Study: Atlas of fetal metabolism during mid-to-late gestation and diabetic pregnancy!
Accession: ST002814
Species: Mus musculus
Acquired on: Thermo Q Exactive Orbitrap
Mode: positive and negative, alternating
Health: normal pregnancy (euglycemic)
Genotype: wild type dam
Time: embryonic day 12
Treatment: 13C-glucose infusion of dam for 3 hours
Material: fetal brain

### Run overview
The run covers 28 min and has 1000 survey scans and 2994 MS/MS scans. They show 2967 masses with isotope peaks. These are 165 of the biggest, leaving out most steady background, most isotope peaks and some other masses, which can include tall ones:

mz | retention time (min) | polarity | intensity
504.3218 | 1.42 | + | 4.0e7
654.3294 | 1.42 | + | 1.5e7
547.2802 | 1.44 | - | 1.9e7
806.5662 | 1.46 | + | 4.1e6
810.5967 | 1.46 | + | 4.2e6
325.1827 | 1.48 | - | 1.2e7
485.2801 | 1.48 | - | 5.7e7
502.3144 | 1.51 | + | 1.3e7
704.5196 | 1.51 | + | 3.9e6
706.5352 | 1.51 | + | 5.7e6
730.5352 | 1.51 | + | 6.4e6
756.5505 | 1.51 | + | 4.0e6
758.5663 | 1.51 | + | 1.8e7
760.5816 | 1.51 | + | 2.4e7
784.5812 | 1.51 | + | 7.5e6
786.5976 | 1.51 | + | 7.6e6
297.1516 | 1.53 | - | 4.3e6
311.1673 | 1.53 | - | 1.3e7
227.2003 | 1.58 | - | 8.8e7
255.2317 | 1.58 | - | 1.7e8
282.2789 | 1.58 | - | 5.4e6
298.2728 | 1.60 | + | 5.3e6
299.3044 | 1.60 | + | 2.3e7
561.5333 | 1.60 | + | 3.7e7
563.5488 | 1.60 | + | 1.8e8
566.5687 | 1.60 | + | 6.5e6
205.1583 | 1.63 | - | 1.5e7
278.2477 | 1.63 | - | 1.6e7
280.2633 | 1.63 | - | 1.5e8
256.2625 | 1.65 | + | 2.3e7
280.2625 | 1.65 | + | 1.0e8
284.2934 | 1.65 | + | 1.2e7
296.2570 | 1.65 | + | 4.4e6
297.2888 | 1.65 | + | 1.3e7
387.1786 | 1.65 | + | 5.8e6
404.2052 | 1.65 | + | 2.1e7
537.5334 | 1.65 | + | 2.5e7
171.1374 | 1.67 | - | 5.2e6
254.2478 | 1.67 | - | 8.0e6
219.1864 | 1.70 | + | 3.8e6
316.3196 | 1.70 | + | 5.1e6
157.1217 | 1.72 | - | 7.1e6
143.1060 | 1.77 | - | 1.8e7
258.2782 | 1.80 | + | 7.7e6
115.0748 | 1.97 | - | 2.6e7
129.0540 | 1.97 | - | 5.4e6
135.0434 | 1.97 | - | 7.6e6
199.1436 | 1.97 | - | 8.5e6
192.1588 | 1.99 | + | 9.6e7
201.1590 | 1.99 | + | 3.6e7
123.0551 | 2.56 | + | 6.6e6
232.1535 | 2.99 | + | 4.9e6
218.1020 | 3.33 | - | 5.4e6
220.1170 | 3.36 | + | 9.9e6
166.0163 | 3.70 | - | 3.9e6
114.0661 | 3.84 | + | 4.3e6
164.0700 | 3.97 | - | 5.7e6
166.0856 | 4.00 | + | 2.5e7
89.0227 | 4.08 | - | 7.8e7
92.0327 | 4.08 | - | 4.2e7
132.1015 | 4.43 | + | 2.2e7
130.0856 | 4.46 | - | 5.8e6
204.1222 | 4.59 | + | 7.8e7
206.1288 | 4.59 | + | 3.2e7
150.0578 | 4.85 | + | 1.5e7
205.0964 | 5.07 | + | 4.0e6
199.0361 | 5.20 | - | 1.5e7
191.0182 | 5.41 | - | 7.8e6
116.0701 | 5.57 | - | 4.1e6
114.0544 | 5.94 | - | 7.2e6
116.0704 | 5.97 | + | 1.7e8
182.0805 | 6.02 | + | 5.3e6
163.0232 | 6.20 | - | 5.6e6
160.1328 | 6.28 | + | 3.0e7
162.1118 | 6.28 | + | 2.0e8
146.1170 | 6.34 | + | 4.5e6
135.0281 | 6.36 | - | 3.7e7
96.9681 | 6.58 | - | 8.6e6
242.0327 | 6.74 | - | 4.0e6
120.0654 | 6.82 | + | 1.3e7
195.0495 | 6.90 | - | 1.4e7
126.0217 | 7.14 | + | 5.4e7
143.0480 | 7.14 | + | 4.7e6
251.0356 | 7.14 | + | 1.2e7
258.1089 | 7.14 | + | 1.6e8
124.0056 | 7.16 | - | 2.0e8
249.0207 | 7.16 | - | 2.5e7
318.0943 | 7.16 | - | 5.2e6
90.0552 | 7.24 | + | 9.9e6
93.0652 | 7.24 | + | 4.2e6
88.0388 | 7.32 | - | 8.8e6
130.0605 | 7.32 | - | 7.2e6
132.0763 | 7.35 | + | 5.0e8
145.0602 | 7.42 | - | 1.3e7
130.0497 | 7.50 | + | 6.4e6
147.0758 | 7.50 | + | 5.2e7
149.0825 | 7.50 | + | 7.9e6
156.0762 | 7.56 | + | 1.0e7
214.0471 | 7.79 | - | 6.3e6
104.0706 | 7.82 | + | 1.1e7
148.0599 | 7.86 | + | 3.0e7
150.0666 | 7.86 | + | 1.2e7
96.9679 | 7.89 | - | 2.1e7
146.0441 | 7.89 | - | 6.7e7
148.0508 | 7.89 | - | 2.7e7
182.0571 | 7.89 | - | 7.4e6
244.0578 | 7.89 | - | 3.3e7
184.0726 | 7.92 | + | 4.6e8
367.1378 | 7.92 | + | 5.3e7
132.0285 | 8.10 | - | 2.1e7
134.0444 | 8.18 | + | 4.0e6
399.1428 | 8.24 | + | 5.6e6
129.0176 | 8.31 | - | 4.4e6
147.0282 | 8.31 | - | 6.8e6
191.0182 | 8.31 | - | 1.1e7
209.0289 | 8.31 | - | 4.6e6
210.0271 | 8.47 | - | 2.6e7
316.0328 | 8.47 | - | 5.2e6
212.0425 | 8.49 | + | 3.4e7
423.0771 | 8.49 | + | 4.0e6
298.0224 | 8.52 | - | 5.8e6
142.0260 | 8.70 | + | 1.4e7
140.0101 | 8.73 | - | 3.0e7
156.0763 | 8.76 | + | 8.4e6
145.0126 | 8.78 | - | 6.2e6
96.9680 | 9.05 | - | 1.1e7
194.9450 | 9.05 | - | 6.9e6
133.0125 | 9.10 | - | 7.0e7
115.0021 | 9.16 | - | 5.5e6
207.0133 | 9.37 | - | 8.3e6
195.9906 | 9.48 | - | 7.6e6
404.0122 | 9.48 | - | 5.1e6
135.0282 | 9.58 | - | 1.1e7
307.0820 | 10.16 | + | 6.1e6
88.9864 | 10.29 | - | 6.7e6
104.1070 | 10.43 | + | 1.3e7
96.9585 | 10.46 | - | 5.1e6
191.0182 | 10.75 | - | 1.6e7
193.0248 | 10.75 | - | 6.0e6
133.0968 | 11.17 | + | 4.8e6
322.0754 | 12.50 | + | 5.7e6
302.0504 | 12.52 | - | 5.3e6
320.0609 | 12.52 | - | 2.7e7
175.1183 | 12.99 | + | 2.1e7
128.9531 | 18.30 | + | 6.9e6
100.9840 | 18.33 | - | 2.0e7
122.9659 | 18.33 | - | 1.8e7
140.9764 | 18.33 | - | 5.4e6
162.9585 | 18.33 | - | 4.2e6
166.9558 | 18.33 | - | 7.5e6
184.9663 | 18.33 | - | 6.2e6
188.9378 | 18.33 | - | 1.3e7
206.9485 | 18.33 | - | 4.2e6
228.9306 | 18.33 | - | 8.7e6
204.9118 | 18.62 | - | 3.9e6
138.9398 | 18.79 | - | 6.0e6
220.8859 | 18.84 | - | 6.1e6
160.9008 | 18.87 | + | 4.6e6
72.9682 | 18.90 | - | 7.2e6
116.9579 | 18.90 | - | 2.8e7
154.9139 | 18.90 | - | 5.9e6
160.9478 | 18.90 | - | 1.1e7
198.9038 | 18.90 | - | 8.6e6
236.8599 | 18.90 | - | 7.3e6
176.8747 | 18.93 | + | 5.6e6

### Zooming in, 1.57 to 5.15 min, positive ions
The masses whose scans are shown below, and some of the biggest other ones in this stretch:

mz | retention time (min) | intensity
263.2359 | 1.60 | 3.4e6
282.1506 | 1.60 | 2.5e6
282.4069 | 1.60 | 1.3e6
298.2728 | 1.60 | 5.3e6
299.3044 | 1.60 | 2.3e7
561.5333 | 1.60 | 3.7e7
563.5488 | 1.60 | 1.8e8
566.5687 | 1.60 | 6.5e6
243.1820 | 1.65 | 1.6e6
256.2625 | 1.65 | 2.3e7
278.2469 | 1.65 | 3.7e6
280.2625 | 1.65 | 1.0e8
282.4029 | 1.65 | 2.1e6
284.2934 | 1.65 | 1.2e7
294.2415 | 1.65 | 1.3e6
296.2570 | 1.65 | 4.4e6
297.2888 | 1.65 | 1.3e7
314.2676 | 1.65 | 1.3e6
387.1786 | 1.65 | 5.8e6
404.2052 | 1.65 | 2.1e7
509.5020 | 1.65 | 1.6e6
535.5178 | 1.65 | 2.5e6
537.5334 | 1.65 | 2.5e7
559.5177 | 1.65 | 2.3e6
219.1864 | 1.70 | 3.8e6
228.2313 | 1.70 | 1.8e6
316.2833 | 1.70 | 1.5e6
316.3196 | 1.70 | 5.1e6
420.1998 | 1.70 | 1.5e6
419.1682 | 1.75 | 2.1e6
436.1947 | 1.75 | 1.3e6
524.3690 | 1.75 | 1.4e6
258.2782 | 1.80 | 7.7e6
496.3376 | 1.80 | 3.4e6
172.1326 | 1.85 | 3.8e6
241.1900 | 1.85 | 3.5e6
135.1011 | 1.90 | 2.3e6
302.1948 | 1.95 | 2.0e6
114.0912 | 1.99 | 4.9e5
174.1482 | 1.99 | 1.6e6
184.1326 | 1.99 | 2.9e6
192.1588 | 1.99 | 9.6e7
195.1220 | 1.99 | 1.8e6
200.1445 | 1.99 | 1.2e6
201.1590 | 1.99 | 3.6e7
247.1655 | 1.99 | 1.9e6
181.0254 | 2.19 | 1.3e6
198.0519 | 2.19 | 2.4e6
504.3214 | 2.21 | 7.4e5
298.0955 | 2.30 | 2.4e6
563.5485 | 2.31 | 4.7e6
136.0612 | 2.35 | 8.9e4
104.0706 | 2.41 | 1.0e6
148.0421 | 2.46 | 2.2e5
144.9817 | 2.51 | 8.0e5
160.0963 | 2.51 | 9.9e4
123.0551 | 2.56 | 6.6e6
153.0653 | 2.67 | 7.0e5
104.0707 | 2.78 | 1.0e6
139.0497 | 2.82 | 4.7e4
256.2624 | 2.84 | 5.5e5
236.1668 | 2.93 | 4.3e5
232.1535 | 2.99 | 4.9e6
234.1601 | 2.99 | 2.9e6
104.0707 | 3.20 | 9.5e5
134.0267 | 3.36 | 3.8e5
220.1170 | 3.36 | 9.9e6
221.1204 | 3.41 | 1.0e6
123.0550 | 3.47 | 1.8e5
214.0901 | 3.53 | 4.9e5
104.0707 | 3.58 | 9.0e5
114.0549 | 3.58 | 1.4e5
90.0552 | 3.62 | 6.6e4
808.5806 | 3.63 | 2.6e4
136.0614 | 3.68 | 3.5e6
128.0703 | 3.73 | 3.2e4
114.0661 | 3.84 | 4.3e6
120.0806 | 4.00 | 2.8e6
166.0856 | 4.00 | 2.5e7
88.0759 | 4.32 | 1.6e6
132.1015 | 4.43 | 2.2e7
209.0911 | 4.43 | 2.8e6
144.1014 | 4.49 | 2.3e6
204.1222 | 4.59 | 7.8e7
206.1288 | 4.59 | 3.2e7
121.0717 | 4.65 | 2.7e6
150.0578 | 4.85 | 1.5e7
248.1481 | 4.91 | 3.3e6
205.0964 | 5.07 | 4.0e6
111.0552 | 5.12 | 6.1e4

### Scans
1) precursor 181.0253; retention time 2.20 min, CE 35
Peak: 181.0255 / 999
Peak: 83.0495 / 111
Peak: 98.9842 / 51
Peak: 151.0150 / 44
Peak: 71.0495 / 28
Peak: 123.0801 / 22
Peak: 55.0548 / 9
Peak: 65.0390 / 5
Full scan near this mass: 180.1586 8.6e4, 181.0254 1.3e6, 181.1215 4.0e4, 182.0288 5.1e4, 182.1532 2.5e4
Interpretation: Likely formula C5H9O5P ([M+H]+, ion C5H10O5P+). Estimated probability 0.70.
Peak assignments:
181.0255: C5H10O5P+ precursor
151.0150: C4H8O4P+ (loss of CH2O)
98.9842: H4O4P+ (loss of C5H6O)
83.0495: C5H7O+ (loss of H3PO4)
71.0495: C4H7O+
65.0390: C5H5+
55.0548: C4H7+
Structure candidates for C5H9O5P [M+H]+, most likely first:
O=P12OCC(CO)(CO1)CO2 31%
O=P1(O)OCC2(COC2)CO1 (in silico) 6%
not listed 63%

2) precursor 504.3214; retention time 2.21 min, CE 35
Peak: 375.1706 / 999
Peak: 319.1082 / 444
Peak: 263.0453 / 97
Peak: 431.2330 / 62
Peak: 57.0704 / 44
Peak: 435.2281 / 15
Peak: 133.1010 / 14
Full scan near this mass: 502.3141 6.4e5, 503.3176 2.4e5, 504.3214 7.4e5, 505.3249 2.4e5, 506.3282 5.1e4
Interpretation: Tentatively CC(C)(C)c1cc2c(c(C(C)(C)C)c1)OP(=O)(O)Oc1c(cc(C(C)(C)C)cc1C(C)(C)C)C2 (C29H43O4P, [M+NH4]+). Estimated probability 0.62.
Peak assignments:
431.2330: C25H36O4P+ (loss of C4H11N)
375.1706: C21H28O4P+
319.1082: C17H20O4P+
263.0453: C13H12O4P+
57.0704: C4H9+
Structure candidates for C29H43O4P [M+NH4]+, most likely first:
CC(C)(C)c1cc2c(c(C(C)(C)C)c1)OP(=O)(O)Oc1c(cc(C(C)(C)C)cc1C(C)(C)C)C2 62%
not listed 38%

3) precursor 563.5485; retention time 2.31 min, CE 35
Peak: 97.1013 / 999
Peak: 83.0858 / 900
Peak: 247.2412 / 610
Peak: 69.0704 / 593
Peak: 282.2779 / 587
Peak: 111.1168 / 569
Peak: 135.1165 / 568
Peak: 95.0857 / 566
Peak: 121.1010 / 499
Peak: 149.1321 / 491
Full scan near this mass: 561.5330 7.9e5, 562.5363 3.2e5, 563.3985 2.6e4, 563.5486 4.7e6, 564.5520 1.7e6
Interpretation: The ion is C36H71N2O2+. This scan alone may not settle the call. Estimated probability 0.98.
Peak assignments:
282.2779: C18H36NO+
247.2412: C18H31+
149.1321: C11H17+
135.1165: C10H15+
121.1010: C9H13+
111.1168: C8H15+
97.1013: C7H13+
95.0857: C7H11+
83.0858: C6H11+
69.0704: C5H9+

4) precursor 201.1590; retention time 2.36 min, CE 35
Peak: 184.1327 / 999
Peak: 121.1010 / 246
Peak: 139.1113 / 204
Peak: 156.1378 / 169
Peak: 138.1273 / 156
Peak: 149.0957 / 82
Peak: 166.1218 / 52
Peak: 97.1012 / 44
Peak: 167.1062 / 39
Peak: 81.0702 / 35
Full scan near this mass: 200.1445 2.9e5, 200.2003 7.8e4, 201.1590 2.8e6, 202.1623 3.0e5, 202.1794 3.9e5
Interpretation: Tentatively decanediamide, NC(=O)CCCCCCCCC(N)=O (C10H20N2O2, [M+H]+). Estimated probability 0.63. Class: Fatty Acyls.
Peak assignments:
184.1327: C10H18NO2+ (loss of NH3)
166.1218: C10H16NO+ (loss of H2O + NH3)
156.1378: C9H18NO+ (loss of CH3NO)
139.1113: C9H15O+ (loss of CH6N2O)
138.1273: C9H16N+ (loss of CH5NO2)
121.1010: C9H13+
97.1012: C7H13+
Structure candidates for C10H20N2O2 [M+H]+, most likely first:
decanediamide, NC(=O)CCCCCCCCC(N)=O 63%
2-methylnonanediamide, CC(CCCCCCC(N)=O)C(N)=O 3%
not listed 34%

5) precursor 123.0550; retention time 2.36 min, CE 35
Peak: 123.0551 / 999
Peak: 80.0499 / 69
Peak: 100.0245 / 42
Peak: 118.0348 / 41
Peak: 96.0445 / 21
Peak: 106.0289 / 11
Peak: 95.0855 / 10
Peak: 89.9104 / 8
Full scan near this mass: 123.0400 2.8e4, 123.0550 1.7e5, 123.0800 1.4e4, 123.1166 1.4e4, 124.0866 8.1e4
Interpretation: Likely Nicotinamide, NC(=O)c1cccnc1 (C6H6N2O, [M+H]+).

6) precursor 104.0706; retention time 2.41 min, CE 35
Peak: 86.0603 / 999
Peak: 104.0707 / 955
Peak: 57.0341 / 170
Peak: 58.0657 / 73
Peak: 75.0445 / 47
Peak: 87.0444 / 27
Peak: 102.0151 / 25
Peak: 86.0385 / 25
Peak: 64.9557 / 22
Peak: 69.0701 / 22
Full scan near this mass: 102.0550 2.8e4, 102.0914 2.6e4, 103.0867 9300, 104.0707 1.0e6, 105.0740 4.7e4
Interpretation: Tentatively 3-aminoisobutanoic acid, CC(CN)C(=O)O or a related isomer (C4H9NO2, [M+H]+). Estimated probability 0.69.
Peak assignments:
104.0707: C4H10NO2+ precursor
86.0603: C4H8NO+ (loss of H2O)
75.0445: C3H7O2+ (loss of CH3N)
58.0657: C3H8N+ (loss of CH2O2)
57.0341: C3H5O+ (loss of CH5NO)
Structure candidates for C4H9NO2 [M+H]+, most likely first:
3-aminoisobutanoic acid, CC(CN)C(=O)O 40%
not listed 60%

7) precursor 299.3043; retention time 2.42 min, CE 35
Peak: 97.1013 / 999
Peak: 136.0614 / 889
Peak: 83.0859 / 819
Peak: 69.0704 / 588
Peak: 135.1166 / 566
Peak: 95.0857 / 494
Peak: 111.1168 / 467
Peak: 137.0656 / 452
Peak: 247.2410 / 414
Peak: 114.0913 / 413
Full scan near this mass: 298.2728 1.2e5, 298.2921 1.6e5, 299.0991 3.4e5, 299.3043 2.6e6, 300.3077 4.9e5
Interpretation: Best ion formula, uncertain: C18H39N2O+. Estimated probability 0.63.
Peak assignments:
135.1166: C10H15+
114.0913: C6H12NO+
111.1168: C8H15+
97.1013: C7H13+
95.0857: C7H11+
83.0859: C6H11+
69.0704: C5H9+
Structure candidates for C18H38N2O [M+H]+, most likely first:
12-aminooctadecanamide, CCCCCCC(N)CCCCCCCCCCC(N)=O 15%
not listed 85%

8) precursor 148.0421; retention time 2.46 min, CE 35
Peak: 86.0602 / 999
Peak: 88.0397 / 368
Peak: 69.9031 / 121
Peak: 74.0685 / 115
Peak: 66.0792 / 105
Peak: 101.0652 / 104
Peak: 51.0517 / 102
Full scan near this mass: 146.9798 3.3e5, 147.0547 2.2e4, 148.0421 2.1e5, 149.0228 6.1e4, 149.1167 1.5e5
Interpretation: Best ion formula, uncertain: C5H10NO2S+. Estimated probability 0.86.
Peak assignments:
88.0397: C3H6NO2+ (loss of C2H4S)
86.0602: C4H8NO+ (loss of CH2OS)

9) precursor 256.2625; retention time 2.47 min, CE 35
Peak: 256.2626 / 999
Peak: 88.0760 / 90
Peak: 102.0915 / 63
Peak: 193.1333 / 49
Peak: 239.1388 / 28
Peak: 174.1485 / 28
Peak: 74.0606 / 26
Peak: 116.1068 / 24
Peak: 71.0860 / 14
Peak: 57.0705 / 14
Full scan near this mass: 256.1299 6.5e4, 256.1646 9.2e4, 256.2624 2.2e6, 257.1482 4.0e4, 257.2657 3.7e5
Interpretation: Likely Palmitamide, CCCCCCCCCCCCCCCC(N)=O or a close isomer (C16H33NO, [M+H]+). Estimated probability 0.88. Class: Fatty Acyls.
Peak assignments:
256.2626: C16H34NO+ precursor
116.1068: C6H14NO+
102.0915: C5H12NO+
88.0760: C4H10NO+
74.0606: C3H8NO+
71.0860: C5H11+
57.0705: C4H9+

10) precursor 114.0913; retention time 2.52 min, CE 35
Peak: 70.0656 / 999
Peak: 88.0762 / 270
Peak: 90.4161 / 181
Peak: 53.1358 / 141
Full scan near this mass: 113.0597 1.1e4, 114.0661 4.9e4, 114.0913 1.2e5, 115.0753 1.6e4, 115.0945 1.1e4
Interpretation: Likely formula C6H11NO ([M+H]+, ion C6H12NO+). Estimated probability 0.86.
Peak assignments:
88.0762: C4H10NO+ (loss of C2H2)
70.0656: C4H8N+ (loss of C2H4O)
Structure candidates for C6H13NO2 [M+H-H2O]+, most likely first:
4-(2-Hydroxyethyl)morpholine, OCCN1CCOCC1 16%
not listed 84%

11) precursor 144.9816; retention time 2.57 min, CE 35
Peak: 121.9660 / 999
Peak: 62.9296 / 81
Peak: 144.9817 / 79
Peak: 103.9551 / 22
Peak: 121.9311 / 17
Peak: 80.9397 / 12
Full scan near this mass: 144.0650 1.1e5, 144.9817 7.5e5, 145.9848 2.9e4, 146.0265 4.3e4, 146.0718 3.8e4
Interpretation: Reads as inorganic or metal-containing ion. Estimated probability 0.80.

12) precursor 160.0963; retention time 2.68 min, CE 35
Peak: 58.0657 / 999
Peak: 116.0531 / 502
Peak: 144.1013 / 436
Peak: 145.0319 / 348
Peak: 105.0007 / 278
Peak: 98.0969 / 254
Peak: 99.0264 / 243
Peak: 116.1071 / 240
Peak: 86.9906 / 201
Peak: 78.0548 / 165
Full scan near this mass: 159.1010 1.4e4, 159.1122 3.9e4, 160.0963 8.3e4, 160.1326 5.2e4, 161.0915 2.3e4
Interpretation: Best ion formula, uncertain: C7H14NO3+.

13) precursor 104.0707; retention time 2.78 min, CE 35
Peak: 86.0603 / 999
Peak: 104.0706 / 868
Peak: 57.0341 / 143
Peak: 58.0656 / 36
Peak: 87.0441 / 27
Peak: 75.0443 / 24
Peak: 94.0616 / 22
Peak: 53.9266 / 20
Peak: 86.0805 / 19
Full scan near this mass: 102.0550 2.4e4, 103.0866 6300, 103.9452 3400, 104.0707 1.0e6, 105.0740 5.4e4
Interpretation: Tentatively 3-aminoisobutanoic acid, CC(CN)C(=O)O or a related isomer (C4H9NO2, [M+H]+). Estimated probability 0.70.
Peak assignments:
104.0706: C4H10NO2+ precursor
86.0603: C4H8NO+ (loss of H2O)
57.0341: C3H5O+ (loss of CH5NO)
Structure candidates for C4H9NO2 [M+H]+, most likely first:
3-aminoisobutanoic acid, CC(CN)C(=O)O 40%
not listed 60%

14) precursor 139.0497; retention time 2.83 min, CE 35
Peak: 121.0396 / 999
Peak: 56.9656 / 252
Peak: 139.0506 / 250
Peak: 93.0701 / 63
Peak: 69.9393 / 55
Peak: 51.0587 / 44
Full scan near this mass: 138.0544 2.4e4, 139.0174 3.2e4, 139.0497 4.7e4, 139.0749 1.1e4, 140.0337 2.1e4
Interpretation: Likely formula C6H6N2O2 ([M+H]+, ion C6H7N2O2+). This scan alone may not settle the call. Estimated probability 0.72. The spectrum may be mixed.
Peak assignments:
139.0506: C6H7N2O2+ precursor
121.0396: C6H5N2O+ (loss of H2O)
Structure candidates for C6H6N2O2 [M+H]+, most likely first:
Urocanic acid, O=C(O)C=Cc1cnc[nH]1 29%
Nicoxamat, O=C(NO)c1cccnc1 8%
2-aminonicotinic acid, Nc1ncccc1C(=O)O 7%
not listed 56%

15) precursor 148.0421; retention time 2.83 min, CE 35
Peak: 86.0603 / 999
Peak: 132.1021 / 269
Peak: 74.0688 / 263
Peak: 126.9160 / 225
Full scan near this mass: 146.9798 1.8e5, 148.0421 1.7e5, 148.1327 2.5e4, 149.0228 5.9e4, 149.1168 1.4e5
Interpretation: The ion is C5H10NO2S+. This scan alone may not settle the call. Estimated probability 0.97.
Peak assignments:
86.0603: C4H8NO+ (loss of CH2OS)

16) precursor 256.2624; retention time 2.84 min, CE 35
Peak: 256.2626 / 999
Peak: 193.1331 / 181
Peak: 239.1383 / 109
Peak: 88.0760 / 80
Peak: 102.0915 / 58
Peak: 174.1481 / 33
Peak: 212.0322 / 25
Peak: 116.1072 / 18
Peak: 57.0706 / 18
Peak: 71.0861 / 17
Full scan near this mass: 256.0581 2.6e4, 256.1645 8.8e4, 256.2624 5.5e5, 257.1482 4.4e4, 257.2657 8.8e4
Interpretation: Likely Palmitamide, CCCCCCCCCCCCCCCC(N)=O or a close isomer (C16H33NO, [M+H]+).

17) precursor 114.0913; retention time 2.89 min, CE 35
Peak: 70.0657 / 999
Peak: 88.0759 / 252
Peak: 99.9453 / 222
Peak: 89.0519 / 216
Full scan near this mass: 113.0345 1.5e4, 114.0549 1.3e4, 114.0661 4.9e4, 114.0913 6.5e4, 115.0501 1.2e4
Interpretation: Likely formula C6H11NO ([M+H]+, ion C6H12NO+). Estimated probability 0.72.
Peak assignments:
88.0759: C4H10NO+ (loss of C2H2)
70.0657: C4H8N+ (loss of C2H4O)
Structure candidates for C6H11NO [M+H]+, most likely first:
2,4,5-trimethyl-2,5-dihydro-1,3-oxazole, CC1=NC(C)OC1C 14%
not listed 86%

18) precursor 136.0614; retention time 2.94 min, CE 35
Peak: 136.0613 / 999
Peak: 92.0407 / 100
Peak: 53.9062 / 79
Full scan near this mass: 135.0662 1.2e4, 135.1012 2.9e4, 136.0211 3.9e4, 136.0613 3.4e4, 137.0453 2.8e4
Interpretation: Best ion formula, uncertain: C5H6N5+. This scan alone may not settle the call. The spectrum may be mixed.

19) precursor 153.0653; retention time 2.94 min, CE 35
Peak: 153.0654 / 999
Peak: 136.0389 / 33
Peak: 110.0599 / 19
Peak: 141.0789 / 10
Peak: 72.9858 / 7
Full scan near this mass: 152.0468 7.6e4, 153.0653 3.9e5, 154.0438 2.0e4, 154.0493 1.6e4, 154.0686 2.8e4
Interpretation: Likely formula C7H8N2O2 ([M+H]+, ion C7H9N2O2+). Estimated probability 0.87.
Peak assignments:
153.0654: C7H9N2O2+ precursor
136.0389: C7H6NO2+ (loss of NH3)
110.0599: C6H8NO+ (loss of HNCO)
Structure candidates for C7H8N2O2 [M+H]+, most likely first:
6-prop-2-enyl-5H-pyrimidine-2,4-dione, C=CCC1=NC(=O)NC(=O)C1 23%
N1-Methyl-2-pyridone-5-carboxamide, Cn1cc(C(N)=O)ccc1=O 16%
N1-Methyl-4-pyridone-3-carboxamide, Cn1ccc(=O)c(C(N)=O)c1 9%
not listed 52%

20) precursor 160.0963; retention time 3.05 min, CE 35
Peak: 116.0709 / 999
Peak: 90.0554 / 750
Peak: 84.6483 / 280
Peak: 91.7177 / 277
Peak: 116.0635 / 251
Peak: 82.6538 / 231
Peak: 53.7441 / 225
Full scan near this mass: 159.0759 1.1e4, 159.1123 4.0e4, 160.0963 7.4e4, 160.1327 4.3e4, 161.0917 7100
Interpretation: The ion is C7H14NO3+. Estimated probability 0.92.
Peak assignments:
116.0709: C5H10NO2+ (loss of C2H4O)
90.0554: C3H8NO2+ (loss of C4H6O)
Structure candidates for C7H13NO3 [M+H]+, most likely first:
3-(dimethylamino)-2-(2-hydroxyethoxy)prop-2-enal, CN(C)C=C(C=O)OCCO 7%
2-(butanoylamino)propanoic acid, CCCC(=O)NC(C)C(=O)O 4%
not listed 89%

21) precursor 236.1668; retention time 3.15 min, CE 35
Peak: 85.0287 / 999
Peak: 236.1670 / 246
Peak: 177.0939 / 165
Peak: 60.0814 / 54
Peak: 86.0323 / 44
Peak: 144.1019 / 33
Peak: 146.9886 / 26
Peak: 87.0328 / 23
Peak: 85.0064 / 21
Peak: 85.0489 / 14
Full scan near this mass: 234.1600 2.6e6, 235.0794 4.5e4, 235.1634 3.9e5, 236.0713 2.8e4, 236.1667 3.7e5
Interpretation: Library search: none. Candidate ion formulas, none certain: C11H26NO2S+ 0.71. If C11H26NO2S+: fragments: 177.0939 C8H17O2S+, 85.0287 C4H5O2+, 60.0814 C3H10N+. Precursor loses C3H9N to 177.0939.

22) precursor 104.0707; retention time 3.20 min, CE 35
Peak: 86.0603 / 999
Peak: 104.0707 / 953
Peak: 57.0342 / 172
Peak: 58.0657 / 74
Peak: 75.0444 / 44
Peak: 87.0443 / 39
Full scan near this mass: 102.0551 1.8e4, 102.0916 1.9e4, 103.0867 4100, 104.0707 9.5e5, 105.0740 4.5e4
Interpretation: Tentatively 3-aminoisobutanoic acid, CC(CN)C(=O)O or a related isomer (C4H9NO2, [M+H]+). Estimated probability 0.70.
Peak assignments:
104.0707: C4H10NO2+ precursor
86.0603: C4H8NO+ (loss of H2O)
75.0444: C3H7O2+ (loss of CH3N)
58.0657: C3H8N+ (loss of CH2O2)
57.0342: C3H5O+ (loss of CH5NO)
Structure candidates for C4H9NO2 [M+H]+, most likely first:
3-aminoisobutanoic acid, CC(CN)C(=O)O 40%
not listed 60%

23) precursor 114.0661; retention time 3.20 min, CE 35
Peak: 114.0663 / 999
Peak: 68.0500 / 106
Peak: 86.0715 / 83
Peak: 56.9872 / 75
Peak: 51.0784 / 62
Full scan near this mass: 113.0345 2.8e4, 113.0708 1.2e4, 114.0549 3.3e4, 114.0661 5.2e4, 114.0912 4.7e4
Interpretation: Best ion formula, uncertain: C4H8N3O+. The spectrum may be mixed.

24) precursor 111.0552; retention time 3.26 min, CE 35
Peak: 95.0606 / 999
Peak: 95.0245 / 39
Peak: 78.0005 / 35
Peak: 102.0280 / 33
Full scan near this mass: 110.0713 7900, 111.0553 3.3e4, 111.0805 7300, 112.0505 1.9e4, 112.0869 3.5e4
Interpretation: Best ion formula, uncertain: C5H7N2O+.

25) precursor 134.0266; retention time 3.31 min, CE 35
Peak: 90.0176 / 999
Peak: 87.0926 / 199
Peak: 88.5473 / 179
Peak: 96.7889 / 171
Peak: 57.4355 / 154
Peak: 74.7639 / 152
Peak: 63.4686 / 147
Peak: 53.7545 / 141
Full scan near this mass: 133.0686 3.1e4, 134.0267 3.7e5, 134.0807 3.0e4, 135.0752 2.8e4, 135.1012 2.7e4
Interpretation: Best ion formula, uncertain: C4H8NO2S+. This scan alone may not settle the call. Some main peaks are unassigned, so the spectrum may be mixed.

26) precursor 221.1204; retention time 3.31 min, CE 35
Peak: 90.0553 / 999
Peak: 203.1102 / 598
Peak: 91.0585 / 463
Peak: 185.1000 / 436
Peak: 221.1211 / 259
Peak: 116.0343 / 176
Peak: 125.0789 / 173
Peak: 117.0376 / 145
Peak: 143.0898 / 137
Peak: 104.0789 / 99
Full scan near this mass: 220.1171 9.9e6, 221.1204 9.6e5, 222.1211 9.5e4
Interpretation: The ion is C9H18NO5+. What was isolated is the M+1 isotope of that ion.

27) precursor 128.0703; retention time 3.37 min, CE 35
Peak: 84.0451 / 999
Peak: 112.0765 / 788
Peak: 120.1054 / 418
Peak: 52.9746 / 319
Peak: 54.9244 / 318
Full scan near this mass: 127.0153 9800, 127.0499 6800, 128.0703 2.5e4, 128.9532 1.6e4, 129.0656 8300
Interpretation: Best ion formula, uncertain: C6H10NO2+.

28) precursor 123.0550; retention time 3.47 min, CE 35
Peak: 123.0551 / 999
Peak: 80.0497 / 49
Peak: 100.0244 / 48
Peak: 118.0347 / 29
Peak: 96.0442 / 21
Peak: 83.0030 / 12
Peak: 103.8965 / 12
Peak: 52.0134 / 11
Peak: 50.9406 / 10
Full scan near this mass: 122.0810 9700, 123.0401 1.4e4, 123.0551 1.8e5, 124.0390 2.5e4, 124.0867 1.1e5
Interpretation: Tentatively Nicotinamide, NC(=O)c1cccnc1 or a related isomer (C6H6N2O, [M+H]+).

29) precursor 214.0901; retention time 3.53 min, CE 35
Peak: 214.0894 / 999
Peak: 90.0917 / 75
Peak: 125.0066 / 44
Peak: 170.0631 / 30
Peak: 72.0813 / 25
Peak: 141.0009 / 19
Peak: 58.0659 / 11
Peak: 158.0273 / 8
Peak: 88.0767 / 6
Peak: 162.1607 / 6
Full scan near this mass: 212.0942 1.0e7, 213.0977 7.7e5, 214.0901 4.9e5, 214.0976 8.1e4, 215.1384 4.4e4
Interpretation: Best ion formula, uncertain: C7H18NO4S+. What was isolated is the M+2 isotope of that ion. Estimated probability 0.86.

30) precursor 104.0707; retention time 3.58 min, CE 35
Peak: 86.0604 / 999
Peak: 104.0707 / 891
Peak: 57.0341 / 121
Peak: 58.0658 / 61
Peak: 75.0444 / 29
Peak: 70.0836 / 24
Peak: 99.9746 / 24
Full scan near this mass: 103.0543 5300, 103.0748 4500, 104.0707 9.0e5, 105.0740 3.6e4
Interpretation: Tentatively 3-aminoisobutanoic acid, CC(CN)C(=O)O or a related isomer (C4H9NO2, [M+H]+). Estimated probability 0.70.
Peak assignments:
104.0707: C4H10NO2+ precursor
86.0604: C4H8NO+ (loss of H2O)
58.0658: C3H8N+ (loss of CH2O2)
57.0341: C3H5O+ (loss of CH5NO)
Structure candidates for C4H9NO2 [M+H]+, most likely first:
3-aminoisobutanoic acid, CC(CN)C(=O)O 40%
not listed 60%

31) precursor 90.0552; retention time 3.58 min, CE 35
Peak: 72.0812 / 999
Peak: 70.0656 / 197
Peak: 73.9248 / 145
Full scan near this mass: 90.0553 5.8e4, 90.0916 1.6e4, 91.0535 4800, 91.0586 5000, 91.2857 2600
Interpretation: The ion is C3H8NO2+. This scan alone may not settle the call. Some main peaks are unassigned, so the spectrum may be mixed.

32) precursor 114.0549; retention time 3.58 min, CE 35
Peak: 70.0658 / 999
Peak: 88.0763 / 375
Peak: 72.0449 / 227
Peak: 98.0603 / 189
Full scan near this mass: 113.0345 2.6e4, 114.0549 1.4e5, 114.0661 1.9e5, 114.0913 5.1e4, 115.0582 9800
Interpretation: The ion is C5H8NO2+. This scan alone may not settle the call. Estimated probability 0.90. The spectrum may be mixed.
Peak assignments:
72.0449: C3H6NO+ (loss of C2H2O)
70.0658: C4H8N+ (loss of CO2)

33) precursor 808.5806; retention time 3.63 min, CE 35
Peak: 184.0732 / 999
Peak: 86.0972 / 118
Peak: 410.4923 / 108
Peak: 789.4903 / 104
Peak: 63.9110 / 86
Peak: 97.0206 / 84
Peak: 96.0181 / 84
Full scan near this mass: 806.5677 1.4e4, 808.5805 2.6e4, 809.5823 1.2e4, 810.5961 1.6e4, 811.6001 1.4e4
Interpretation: Likely formula C46H82NO8P ([M+H]+, ion C46H83NO8P+). Estimated probability 0.82. Class: Glycerophospholipids.
Peak assignments:
184.0732: C5H15NO4P+
86.0972: C5H12N+

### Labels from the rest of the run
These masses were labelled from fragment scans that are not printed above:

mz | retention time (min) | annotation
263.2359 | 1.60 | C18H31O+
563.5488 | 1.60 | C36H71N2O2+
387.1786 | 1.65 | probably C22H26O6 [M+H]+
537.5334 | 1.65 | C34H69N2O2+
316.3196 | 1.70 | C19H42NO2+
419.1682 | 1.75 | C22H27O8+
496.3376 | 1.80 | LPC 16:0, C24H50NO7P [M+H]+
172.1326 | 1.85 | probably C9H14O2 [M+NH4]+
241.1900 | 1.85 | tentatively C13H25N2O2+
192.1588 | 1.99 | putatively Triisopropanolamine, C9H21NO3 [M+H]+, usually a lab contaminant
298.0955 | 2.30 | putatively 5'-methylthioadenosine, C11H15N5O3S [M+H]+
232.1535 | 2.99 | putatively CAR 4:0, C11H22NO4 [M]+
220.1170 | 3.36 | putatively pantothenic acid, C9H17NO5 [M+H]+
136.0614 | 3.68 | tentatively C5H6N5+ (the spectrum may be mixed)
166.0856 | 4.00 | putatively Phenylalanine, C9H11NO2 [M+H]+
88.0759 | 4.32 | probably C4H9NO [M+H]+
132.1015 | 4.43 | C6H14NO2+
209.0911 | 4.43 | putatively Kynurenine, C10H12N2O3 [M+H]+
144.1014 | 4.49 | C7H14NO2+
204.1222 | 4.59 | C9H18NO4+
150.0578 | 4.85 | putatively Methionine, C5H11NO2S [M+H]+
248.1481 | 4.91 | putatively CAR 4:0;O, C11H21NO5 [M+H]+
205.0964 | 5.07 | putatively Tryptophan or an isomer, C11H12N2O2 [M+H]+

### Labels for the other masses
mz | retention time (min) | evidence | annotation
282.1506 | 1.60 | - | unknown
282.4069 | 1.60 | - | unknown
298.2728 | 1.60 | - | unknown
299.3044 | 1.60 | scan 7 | tentatively C18H39N2O+
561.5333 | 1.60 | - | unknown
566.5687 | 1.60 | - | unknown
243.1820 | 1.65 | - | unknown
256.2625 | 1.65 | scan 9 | likely Palmitamide or an isomer, C16H33NO [M+H]+, usually a lab contaminant
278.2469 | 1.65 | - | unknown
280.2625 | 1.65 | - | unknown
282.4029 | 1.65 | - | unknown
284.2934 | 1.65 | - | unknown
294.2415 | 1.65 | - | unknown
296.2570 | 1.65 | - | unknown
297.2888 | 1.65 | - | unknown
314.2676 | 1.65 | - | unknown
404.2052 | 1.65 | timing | probably [M+NH4]+ of the molecule that gives 387.1786 (C22H26O6)
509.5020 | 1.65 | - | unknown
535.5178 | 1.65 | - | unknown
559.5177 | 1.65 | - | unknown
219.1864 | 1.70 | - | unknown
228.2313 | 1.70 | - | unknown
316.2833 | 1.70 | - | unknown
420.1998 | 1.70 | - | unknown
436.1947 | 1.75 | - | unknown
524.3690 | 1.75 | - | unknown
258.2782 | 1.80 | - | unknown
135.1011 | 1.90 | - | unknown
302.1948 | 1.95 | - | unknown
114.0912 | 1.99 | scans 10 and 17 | probably C6H11NO [M+H]+
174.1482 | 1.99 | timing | probably [M+H-H2O]+ of the molecule that gives 192.1588 (putatively Triisopropanolamine), usually a lab contaminant
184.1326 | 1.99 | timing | probably [M+H-NH3]+ of the molecule that gives 201.1590 (tentatively decanediamide)
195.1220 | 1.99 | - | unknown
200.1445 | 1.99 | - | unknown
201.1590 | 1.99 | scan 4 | tentatively decanediamide, C10H20N2O2 [M+H]+
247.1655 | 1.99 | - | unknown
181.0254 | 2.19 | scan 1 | probably C5H9O5P [M+H]+
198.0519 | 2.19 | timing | probably [M+NH4]+ of the molecule that gives 181.0254 (C5H9O5P)
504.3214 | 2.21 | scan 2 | tentatively CC(C)(C)c1cc2c(c(C(C)(C)C)c1)OP(=O)(O)Oc1c(cc(C(C)(C)C)cc1C(C)(C)C)C2, C29H43O4P [M+NH4]+, usually a lab contaminant
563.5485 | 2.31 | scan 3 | probably C36H71N2O2+
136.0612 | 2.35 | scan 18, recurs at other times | tentatively C5H6N5+ (the spectrum may be mixed) (perhaps background, or a peak's tail)
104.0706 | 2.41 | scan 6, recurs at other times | tentatively 3-aminoisobutanoic acid or an isomer, C4H9NO2 [M+H]+ (perhaps background, or a peak's tail)
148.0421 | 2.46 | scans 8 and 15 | tentatively C5H10NO2S+
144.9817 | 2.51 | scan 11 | probably an inorganic or metal-containing ion
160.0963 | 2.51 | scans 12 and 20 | tentatively C7H14NO3+
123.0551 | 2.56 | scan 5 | likely Nicotinamide, C6H6N2O [M+H]+
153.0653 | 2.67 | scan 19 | probably C7H8N2O2 [M+H]+
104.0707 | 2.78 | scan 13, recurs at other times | tentatively 3-aminoisobutanoic acid or an isomer, C4H9NO2 [M+H]+ (perhaps background, or a peak's tail)
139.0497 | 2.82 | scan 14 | probably C6H6N2O2 [M+H]+ (the spectrum may be mixed)
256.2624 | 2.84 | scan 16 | likely Palmitamide or an isomer, C16H33NO [M+H]+, usually a lab contaminant
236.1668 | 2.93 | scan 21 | unknown
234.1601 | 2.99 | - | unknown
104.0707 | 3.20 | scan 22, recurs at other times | tentatively 3-aminoisobutanoic acid or an isomer, C4H9NO2 [M+H]+ (perhaps background, or a peak's tail)
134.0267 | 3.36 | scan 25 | tentatively C4H8NO2S+ (the spectrum may be mixed)
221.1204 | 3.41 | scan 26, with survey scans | probably an isotope peak of 220.1170
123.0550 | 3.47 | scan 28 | tentatively Nicotinamide or an isomer, C6H6N2O [M+H]+
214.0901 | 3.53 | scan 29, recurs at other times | perhaps an isotope peak of C7H18NO4S+ (perhaps background, or a peak's tail)
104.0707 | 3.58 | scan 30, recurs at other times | tentatively 3-aminoisobutanoic acid or an isomer, C4H9NO2 [M+H]+ (perhaps background, or a peak's tail)
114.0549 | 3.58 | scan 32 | probably C5H8NO2+ (the spectrum may be mixed)
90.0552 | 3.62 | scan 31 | probably C3H8NO2+ (the spectrum may be mixed)
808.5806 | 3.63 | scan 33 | probably C46H82NO8P [M+H]+
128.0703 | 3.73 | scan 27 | tentatively C6H10NO2+
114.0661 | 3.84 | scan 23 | tentatively C4H8N3O+ (the spectrum may be mixed)
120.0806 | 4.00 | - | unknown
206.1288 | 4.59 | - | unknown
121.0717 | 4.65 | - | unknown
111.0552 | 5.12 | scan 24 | tentatively C5H7N2O+

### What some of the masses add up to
- At 1.65 min, 2 masses probably come from one molecule, C22H26O6: 387.1786 [M+H]+ and 404.2052 [M+NH4]+.
- At 1.99 min, 2 masses probably come from one molecule, putatively Triisopropanolamine (C9H21NO3), usually a lab contaminant: 192.1588 [M+H]+ and 174.1482 [M+H-H2O]+.
- At 1.99 min, 2 masses probably come from one molecule, tentatively decanediamide (C10H20N2O2): 201.1590 [M+H]+ and 184.1326 [M+H-NH3]+.
- At 2.19 min, 2 masses probably come from one molecule, C5H9O5P: 181.0254 [M+H]+ and 198.0519 [M+NH4]+.